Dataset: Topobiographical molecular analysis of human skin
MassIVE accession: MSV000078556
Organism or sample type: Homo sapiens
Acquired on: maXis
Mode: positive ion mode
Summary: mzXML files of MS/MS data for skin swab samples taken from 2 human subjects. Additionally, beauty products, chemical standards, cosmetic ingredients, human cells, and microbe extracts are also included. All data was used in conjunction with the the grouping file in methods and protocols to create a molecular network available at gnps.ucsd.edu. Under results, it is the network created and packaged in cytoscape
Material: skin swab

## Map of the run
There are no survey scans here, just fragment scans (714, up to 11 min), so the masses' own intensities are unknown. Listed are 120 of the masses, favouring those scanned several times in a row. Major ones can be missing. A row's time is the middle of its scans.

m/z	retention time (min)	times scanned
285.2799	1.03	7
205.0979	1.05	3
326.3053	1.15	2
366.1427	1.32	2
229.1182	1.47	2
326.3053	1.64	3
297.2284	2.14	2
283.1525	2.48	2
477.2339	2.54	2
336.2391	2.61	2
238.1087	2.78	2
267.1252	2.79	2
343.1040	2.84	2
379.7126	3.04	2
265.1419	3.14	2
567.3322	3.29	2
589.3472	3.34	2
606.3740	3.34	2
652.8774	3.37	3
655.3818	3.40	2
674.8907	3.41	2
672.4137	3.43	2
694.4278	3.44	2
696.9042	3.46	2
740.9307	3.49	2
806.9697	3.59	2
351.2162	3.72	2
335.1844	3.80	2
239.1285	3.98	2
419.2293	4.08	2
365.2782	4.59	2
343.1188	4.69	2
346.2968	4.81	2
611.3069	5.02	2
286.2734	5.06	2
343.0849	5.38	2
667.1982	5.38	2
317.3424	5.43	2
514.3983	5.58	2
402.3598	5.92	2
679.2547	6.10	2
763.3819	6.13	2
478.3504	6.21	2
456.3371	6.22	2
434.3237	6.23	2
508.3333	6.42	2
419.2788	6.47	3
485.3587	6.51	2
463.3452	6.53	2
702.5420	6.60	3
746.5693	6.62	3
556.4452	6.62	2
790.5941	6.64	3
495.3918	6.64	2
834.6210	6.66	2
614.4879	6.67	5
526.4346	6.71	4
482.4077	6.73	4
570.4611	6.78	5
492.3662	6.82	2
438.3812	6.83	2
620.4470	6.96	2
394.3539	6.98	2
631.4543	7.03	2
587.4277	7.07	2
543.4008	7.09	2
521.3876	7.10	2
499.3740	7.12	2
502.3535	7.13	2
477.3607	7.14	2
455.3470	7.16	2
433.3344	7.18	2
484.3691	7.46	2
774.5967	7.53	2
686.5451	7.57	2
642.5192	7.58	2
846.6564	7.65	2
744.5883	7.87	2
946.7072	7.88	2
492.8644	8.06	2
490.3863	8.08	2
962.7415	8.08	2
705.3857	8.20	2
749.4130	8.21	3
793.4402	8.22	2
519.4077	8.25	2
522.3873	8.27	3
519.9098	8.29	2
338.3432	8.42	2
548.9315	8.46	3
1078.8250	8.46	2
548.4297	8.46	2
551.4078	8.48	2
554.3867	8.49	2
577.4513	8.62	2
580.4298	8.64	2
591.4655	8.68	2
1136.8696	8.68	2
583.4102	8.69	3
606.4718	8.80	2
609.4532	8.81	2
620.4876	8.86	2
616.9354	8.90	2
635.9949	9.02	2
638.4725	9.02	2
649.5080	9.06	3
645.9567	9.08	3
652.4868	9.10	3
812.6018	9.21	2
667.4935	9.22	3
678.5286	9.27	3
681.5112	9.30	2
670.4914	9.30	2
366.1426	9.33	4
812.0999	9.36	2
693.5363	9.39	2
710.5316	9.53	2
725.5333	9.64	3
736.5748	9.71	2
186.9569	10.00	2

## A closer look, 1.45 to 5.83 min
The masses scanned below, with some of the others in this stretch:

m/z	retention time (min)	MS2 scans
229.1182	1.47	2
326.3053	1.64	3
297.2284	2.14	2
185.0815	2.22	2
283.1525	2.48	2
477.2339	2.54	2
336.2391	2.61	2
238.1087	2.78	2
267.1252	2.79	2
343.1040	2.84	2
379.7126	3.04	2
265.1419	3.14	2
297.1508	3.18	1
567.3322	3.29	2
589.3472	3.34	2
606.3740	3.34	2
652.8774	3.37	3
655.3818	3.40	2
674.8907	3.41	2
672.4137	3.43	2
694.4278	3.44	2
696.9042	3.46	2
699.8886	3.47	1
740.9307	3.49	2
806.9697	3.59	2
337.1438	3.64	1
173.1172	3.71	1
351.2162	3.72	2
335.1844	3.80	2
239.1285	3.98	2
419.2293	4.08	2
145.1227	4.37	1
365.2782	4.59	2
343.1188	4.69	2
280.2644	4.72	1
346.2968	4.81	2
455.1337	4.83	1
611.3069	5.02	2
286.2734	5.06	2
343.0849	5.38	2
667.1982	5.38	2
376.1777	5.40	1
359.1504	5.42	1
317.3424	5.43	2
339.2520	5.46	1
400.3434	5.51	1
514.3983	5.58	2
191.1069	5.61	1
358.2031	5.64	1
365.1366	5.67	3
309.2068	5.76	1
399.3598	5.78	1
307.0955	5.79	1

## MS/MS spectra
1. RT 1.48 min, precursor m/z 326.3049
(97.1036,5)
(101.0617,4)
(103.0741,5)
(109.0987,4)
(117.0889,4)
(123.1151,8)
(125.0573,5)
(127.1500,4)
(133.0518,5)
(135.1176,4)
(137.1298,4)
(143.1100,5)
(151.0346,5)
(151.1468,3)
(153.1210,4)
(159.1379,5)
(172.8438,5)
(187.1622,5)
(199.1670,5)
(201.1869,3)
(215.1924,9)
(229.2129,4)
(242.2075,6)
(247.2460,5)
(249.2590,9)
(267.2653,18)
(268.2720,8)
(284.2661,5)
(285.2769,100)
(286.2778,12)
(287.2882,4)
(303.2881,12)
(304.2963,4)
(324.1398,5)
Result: Composition C20H40NO2+; not identified further. Estimated probability 0.95.
Peaks:
  285.2769 = C18H37O2+ (C2H3N lost)
  267.2653 = C18H35O+ (C2H5NO lost)
  249.2590 = C18H33+ (C2H7NO2 lost)
  242.2075 = C14H28NO2+ (C6H12 lost)
  229.2129 = C14H29O2+ (C6H11N lost)
  199.1670 = C12H23O2+
  159.1379 = C9H19O2+
  137.1298 = C10H17+
  135.1176 = C10H15+
  125.0573 = C7H9O2+
  123.1151 = C9H15+
  117.0889 = C6H13O2+
  103.0741 = C5H11O2+

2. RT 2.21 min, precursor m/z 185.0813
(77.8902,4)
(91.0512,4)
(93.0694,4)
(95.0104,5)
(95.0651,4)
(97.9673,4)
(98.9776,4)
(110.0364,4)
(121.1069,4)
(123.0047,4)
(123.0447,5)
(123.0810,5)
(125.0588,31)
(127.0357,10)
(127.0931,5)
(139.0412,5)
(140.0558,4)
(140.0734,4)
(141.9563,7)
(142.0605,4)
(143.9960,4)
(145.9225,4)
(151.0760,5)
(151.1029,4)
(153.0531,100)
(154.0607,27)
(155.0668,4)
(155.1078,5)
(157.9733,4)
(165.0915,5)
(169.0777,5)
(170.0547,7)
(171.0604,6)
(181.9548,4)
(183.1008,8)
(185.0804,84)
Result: Likely formula C9H12O4 ([M+H]+, ion C9H13O4+). Estimated probability 0.90. Class: Phenols.
Peaks:
  185.0804 = precursor
  153.0531 = C8H9O3+ (CH4O lost)
  125.0588 = C7H9O2+ (C2H4O2 lost)
  123.0810 = C8H11O+ (CH2O3 lost)
  123.0447 = C7H7O2+ (C2H6O2 lost)
  95.0104 = C5H3O2+ (C4H10O2 lost)
Structure candidates for C9H12O4 [M+H]+, most likely first:
  3,4,5-Trimethoxyphenol, COc1cc(O)cc(OC)c1OC: 0.35
  2,4,5-trimethoxyphenol, COc1cc(OC)c(OC)cc1O: 0.06
  2,4-dimethoxy-6-methylbenzene-1,3-diol, COc1cc(C)c(O)c(OC)c1O: 0.04
  2,3,5-trimethoxyphenol, COc1cc(O)c(OC)c(OC)c1: 0.04
  not listed: 0.51

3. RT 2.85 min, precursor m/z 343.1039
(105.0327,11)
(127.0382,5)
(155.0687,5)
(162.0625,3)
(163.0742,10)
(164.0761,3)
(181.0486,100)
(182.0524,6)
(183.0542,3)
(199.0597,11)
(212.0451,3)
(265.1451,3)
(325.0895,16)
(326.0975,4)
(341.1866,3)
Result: Composition C15H19O9+; not identified further. Estimated probability 1.00.
Peaks:
  325.0895 = C15H17O8+ (H2O lost)
  199.0597 = C9H11O5+
  181.0486 = C9H9O4+
  163.0742 = C10H11O2+
  155.0687 = C8H11O3+
  127.0382 = C6H7O3+
  105.0327 = C7H5O+

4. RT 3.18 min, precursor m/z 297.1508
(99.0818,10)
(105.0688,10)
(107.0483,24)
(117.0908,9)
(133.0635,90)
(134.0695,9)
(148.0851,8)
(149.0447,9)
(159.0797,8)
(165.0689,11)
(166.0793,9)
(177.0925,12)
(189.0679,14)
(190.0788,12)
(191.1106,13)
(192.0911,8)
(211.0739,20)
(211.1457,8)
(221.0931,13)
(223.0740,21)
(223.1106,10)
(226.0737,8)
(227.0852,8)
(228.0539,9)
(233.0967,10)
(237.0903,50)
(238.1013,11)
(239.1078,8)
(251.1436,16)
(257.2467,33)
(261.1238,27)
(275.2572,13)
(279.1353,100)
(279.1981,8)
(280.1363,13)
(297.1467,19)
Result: Composition C19H21O3+; not identified further. Estimated probability 0.90.
Peaks:
  297.1467 = precursor
  279.1353 = C19H19O2+ (H2O lost)
  261.1238 = C19H17O+ (2 H2O lost)
  251.1436 = C18H19O+ (CH2O2 lost)
  239.1078 = C16H15O2+ (C3H6O lost)
  237.0903 = C16H13O2+ (C3H8O lost)
  233.0967 = C17H13O+
  227.0852 = C18H11+
  223.1106 = C16H15O+ (C3H6O2 lost)
  223.0740 = C15H11O2+ (C4H10O lost)
  221.0931 = C16H13O+ (C3H8O2 lost)
  211.1457 = C16H19+ (C3H2O3 lost)
  211.0739 = C14H11O2+ (C5H10O lost)
  165.0689 = C13H9+
  159.0797 = C11H11O+
  133.0635 = C9H9O+
  117.0908 = C6H13O2+
  107.0483 = C7H7O+
  105.0688 = C8H9+
Structure candidates for C19H20O3 [M+H]+, most likely first:
  Cc1cccc(CC2COC(=O)C2Cc2cccc(O)c2)c1: 0.15
  not listed: 0.85

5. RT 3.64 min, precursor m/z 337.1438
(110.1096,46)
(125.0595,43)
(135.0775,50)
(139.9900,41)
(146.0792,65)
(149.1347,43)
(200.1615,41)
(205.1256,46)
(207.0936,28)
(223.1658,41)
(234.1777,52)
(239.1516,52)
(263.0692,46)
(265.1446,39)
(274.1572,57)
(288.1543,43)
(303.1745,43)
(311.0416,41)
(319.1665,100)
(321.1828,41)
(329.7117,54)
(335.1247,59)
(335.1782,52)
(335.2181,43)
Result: Tentative composition C19H22NaO4+. Another ion of the same compound would help confirm this.

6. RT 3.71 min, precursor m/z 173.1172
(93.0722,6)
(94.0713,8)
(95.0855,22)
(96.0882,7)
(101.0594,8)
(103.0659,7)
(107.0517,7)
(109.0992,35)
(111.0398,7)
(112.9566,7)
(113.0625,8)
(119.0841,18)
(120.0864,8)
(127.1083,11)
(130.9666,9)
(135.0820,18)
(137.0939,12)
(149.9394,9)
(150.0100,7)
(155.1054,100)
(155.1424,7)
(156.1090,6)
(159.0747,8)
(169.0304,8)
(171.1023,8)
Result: Likely formula C9H16O3 ([M+H]+, ion C9H17O3+). Estimated probability 0.83.
Peaks:
  155.1054 = C9H15O2+ (H2O lost)
  137.0939 = C9H13O+ (2 H2O lost)
  119.0841 = C9H11+ (3 H2O lost)
  109.0992 = C8H13+ (CH2O2 + H2O lost)
  101.0594 = C5H9O2+ (C4H8O lost)
  95.0855 = C7H11+ (C2H6O3 lost)

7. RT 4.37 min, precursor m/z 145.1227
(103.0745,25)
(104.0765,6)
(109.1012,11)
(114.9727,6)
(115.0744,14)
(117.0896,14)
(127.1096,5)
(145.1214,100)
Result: Likely formula C8H16O2 ([M+H]+, ion C8H17O2+). Estimated probability 0.99. Class: Fatty Acyls.
Peaks:
  145.1214 = precursor
  127.1096 = C8H15O+ (H2O lost)
  117.0896 = C6H13O2+ (C2H4 lost)
  115.0744 = C6H11O2+ (C2H6 lost)
  109.1012 = C8H13+ (2 H2O lost)
  103.0745 = C5H11O2+ (C3H6 lost)
Structure candidates for C8H16O2 [M+H]+, most likely first:
  Valproic acid, CCCC(CCC)C(=O)O: 0.19
  octanoate, CCCCCCCC(=O)O: 0.10
  Methyl heptanoate, CCCCCCC(=O)OC: 0.07
  2-Ethylhexanoic acid, CCCCC(CC)C(=O)O: 0.05
  2-Methylheptanoic acid, CCCCCC(C)C(=O)O: 0.05
  not listed: 0.54

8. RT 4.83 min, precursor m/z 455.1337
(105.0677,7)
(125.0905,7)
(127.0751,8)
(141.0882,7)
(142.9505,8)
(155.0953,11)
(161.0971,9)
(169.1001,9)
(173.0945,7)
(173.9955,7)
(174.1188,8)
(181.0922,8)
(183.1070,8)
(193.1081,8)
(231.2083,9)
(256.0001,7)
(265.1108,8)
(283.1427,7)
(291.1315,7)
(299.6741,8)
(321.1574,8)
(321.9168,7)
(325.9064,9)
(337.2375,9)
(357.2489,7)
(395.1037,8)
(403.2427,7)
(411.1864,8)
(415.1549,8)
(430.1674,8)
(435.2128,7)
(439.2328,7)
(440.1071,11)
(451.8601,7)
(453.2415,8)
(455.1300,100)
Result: Tentative composition C22H24NaO9+. Another ion of the same compound would help confirm this.

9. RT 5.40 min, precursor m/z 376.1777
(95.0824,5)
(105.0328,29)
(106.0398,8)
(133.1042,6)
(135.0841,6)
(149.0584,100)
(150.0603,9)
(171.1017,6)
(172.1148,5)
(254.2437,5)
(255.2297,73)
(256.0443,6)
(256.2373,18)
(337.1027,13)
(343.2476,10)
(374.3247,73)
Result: Tentatively Triethylene glycol dibenzoate, O=C(OCCOCCOCCOC(=O)c1ccccc1)c1ccccc1 (C20H22O6, [M+NH4]+). Much of the strong signal is not assigned to this ion.

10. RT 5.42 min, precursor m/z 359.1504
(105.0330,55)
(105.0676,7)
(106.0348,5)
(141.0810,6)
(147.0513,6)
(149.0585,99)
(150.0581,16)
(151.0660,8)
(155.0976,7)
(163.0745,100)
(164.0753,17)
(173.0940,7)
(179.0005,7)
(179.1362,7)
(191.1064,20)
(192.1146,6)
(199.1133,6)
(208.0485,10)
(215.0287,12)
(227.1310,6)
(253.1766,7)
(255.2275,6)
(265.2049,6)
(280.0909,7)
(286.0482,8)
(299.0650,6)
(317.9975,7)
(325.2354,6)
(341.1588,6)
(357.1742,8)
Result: Comes out with scan 9, and together they fit one molecule, C20H22O6, as [M+NH4]+ there and [M+H]+ here. Tentatively Triethylene glycol dibenzoate, O=C(OCCOCCOCCOC(=O)c1ccccc1)c1ccccc1 or a related isomer (C20H22O6, [M+H]+). Estimated probability 0.58.
Peaks:
  191.1064 = C12H15O2+
  173.0940 = C12H13O+
  163.0745 = C10H11O2+
  149.0585 = C9H9O2+
  105.0676 = C8H9+
  105.0330 = C7H5O+
Structure candidates for C20H22O6 [M+H]+, most likely first:
  Triethylene glycol dibenzoate, O=C(OCCOCCOCCOC(=O)c1ccccc1)c1ccccc1: 0.43
  not listed: 0.57

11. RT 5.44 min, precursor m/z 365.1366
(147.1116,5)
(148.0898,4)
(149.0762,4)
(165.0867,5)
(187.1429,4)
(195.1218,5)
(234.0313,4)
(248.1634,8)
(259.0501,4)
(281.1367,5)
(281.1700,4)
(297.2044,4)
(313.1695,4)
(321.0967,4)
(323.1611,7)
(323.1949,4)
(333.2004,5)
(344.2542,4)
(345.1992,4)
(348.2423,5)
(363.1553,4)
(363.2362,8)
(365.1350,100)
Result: Composition C20H22NaO5+; not identified further. Another ion of the same compound would help confirm this.

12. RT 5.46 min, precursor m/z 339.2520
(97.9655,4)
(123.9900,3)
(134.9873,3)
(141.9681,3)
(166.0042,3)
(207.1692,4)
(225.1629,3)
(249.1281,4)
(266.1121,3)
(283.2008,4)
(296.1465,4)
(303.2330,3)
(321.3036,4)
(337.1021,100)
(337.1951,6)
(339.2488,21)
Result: Tentative composition C18H36NaO4+. A better scan would help confirm this. Much of the strong signal is not assigned to this ion.

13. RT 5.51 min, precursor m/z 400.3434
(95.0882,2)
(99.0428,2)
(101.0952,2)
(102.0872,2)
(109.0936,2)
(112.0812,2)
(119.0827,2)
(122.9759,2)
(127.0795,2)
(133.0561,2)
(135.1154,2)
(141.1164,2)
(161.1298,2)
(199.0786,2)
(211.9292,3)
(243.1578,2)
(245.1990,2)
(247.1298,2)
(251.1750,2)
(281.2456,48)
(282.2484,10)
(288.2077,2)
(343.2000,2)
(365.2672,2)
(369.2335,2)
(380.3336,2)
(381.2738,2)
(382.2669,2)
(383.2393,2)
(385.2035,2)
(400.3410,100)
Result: Tentative composition C23H46NO4+. Estimated probability 0.79.
Peaks:
  400.3410 = precursor
  281.2456 = C18H33O2+
  101.0952 = C6H13O+
Structure candidates for C23H46NO4 [M]+, most likely first:
  2-[(3S)-3-acetyloxyhexadecanoyl]oxyethyl-trimethylazanium, CCCCCCCCCCCCCC(CC(=O)OCC[N+](C)(C)C)OC(C)=O: 0.31
  not listed: 0.69

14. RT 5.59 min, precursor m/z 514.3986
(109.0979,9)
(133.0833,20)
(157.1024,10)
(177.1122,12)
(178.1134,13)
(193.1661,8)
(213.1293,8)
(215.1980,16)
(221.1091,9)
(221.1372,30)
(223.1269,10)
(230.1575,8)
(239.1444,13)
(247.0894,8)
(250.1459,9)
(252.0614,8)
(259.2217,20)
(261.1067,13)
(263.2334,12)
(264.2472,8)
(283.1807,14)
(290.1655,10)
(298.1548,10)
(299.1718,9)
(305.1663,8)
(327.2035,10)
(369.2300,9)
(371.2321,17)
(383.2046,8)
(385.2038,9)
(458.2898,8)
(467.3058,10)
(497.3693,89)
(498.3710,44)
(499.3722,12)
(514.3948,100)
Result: Tentative composition C25H56NO9+. A better scan would help confirm this.

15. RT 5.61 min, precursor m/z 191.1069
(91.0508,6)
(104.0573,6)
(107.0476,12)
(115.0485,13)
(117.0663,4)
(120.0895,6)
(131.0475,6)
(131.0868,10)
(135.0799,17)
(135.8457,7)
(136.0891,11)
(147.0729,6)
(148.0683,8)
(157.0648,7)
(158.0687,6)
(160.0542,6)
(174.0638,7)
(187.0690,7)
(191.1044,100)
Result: Tentative composition C12H15O2+. May be an in-source fragment.

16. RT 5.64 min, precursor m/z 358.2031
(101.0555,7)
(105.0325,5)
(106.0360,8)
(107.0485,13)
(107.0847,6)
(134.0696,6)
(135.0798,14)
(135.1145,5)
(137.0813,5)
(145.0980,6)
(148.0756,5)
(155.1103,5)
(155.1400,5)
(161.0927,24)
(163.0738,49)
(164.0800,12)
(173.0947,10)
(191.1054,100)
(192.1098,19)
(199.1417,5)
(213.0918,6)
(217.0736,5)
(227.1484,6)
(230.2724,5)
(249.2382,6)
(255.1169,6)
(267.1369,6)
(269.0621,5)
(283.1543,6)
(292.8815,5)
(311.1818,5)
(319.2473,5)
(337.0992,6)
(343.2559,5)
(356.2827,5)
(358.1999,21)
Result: Tentative composition C21H28NO4+. Estimated probability 0.86.
Peaks:
  358.1999 = precursor
  267.1369 = C18H19O2+ (C3H9NO2 lost)
  255.1169 = C20H15+
  213.0918 = C14H13O2+
  191.1054 = C12H15O2+
  173.0947 = C12H13O+
  163.0738 = C10H11O2+
  148.0756 = C9H10NO+
  137.0813 = C5H13O4+
  135.1145 = C10H15+
  135.0798 = C9H11O+
  107.0847 = C8H11+
  107.0485 = C7H7O+
  105.0325 = C7H5O+

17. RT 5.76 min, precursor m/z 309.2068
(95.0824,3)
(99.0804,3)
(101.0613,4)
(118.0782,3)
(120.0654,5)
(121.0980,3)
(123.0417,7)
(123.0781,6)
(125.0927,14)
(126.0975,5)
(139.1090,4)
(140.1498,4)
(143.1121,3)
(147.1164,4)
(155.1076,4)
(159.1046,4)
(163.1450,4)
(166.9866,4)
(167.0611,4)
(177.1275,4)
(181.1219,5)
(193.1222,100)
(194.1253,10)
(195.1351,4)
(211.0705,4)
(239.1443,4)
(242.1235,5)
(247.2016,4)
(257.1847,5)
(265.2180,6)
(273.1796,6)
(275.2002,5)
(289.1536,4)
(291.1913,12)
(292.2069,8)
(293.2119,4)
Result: Tentative composition C18H29O4+. Estimated probability 0.57.
Peaks:
  291.1913 = C18H27O3+ (H2O lost)
  193.1222 = C12H17O2+
  181.1219 = C11H17O2+
  147.1164 = C11H15+
  123.0781 = C8H11O+
  123.0417 = C7H7O2+

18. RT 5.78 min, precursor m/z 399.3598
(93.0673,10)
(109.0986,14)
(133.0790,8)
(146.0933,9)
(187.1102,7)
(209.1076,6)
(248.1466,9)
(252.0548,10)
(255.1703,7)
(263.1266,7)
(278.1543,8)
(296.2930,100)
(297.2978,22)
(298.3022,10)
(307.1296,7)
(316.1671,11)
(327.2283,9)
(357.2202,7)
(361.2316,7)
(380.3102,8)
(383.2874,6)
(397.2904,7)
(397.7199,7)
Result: Tentatively pendecamaine, CCCCCCCCCCCCCCCC(=O)NCCC[N+](C)(C)CC(=O)[O-] or a related isomer (C23H46N2O3, [M+H]+). Estimated probability 0.66.
Peaks:
  296.2930 = C19H38NO+
  187.1102 = C13H15O+
  109.0986 = C8H13+

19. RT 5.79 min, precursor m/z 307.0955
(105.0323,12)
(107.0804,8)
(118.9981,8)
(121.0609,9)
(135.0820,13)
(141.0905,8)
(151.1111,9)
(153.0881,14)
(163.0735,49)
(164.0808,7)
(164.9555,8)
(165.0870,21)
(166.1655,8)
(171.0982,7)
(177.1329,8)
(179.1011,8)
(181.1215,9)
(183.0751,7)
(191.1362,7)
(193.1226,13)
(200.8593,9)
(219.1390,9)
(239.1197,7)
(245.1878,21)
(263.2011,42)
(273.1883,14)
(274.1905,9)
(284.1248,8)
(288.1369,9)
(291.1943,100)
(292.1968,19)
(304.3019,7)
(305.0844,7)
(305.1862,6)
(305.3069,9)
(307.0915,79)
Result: Tentative composition C17H16NaO4+. Much of the strong signal is not assigned to this ion.

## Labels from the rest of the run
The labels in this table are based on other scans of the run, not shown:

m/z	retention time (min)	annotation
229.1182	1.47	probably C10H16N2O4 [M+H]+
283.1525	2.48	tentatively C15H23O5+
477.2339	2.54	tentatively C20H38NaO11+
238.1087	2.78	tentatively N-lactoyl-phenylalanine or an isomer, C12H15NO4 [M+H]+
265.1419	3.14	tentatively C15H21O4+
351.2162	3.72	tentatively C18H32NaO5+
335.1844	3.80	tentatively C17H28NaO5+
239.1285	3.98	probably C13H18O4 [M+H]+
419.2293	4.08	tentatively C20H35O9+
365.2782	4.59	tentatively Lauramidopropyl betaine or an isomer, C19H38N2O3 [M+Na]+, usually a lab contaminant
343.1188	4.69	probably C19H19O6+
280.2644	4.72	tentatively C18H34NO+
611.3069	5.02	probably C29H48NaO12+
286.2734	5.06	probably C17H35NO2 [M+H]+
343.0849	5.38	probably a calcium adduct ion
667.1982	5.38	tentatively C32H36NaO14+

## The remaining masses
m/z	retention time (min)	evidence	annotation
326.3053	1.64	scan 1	C20H40NO2+
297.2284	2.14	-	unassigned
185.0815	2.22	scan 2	probably C9H12O4 [M+H]+
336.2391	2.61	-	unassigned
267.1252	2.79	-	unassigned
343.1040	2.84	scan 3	C15H19O9+
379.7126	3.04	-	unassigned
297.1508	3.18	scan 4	C19H21O3+
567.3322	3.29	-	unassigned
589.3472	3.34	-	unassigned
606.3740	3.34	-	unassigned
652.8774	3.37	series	likely a PEG-type polymer or detergent, one of a series 44.026 Da apart in neutral mass
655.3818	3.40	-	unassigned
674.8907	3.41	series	likely a PEG-type polymer or detergent, one of a series 44.026 Da apart in neutral mass
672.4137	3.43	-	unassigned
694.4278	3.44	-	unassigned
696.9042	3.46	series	likely a PEG-type polymer or detergent, one of a series 44.026 Da apart in neutral mass
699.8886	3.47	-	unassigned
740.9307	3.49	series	likely a PEG-type polymer or detergent, one of a series 44.026 Da apart in neutral mass
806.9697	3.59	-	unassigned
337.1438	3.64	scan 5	tentatively C19H22NaO4+
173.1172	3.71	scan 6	probably C9H16O3 [M+H]+
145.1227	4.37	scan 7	probably C8H16O2 [M+H]+
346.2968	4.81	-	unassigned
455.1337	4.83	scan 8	tentatively C22H24NaO9+
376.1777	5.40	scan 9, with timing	probably [M+NH4]+ of the molecule that gives 359.1504 (tentatively Triethylene glycol dibenzoate or an isomer), usually a lab contaminant
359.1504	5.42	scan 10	tentatively Triethylene glycol dibenzoate or an isomer, C20H22O6 [M+H]+, usually a lab contaminant
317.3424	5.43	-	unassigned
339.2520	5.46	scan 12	tentatively C18H36NaO4+ (the spectrum may be mixed)
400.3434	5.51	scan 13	tentatively C23H46NO4+
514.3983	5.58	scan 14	tentatively C25H56NO9+
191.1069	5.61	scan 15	tentatively C12H15O2+
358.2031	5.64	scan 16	tentatively C21H28NO4+
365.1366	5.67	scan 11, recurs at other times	probably C20H22NaO5+ (perhaps background, or a peak's tail)
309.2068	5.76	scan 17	tentatively C18H29O4+
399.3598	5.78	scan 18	tentatively pendecamaine or an isomer, C23H46N2O3 [M+H]+, usually a lab contaminant
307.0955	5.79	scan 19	tentatively C17H16NaO4+ (the spectrum may be mixed)

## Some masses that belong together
- At 5.42 min, 2 masses probably come from one molecule, tentatively Triethylene glycol dibenzoate or an isomer (C20H22O6), usually a lab contaminant: 359.1504 [M+H]+ and 376.1777 [M+NH4]+.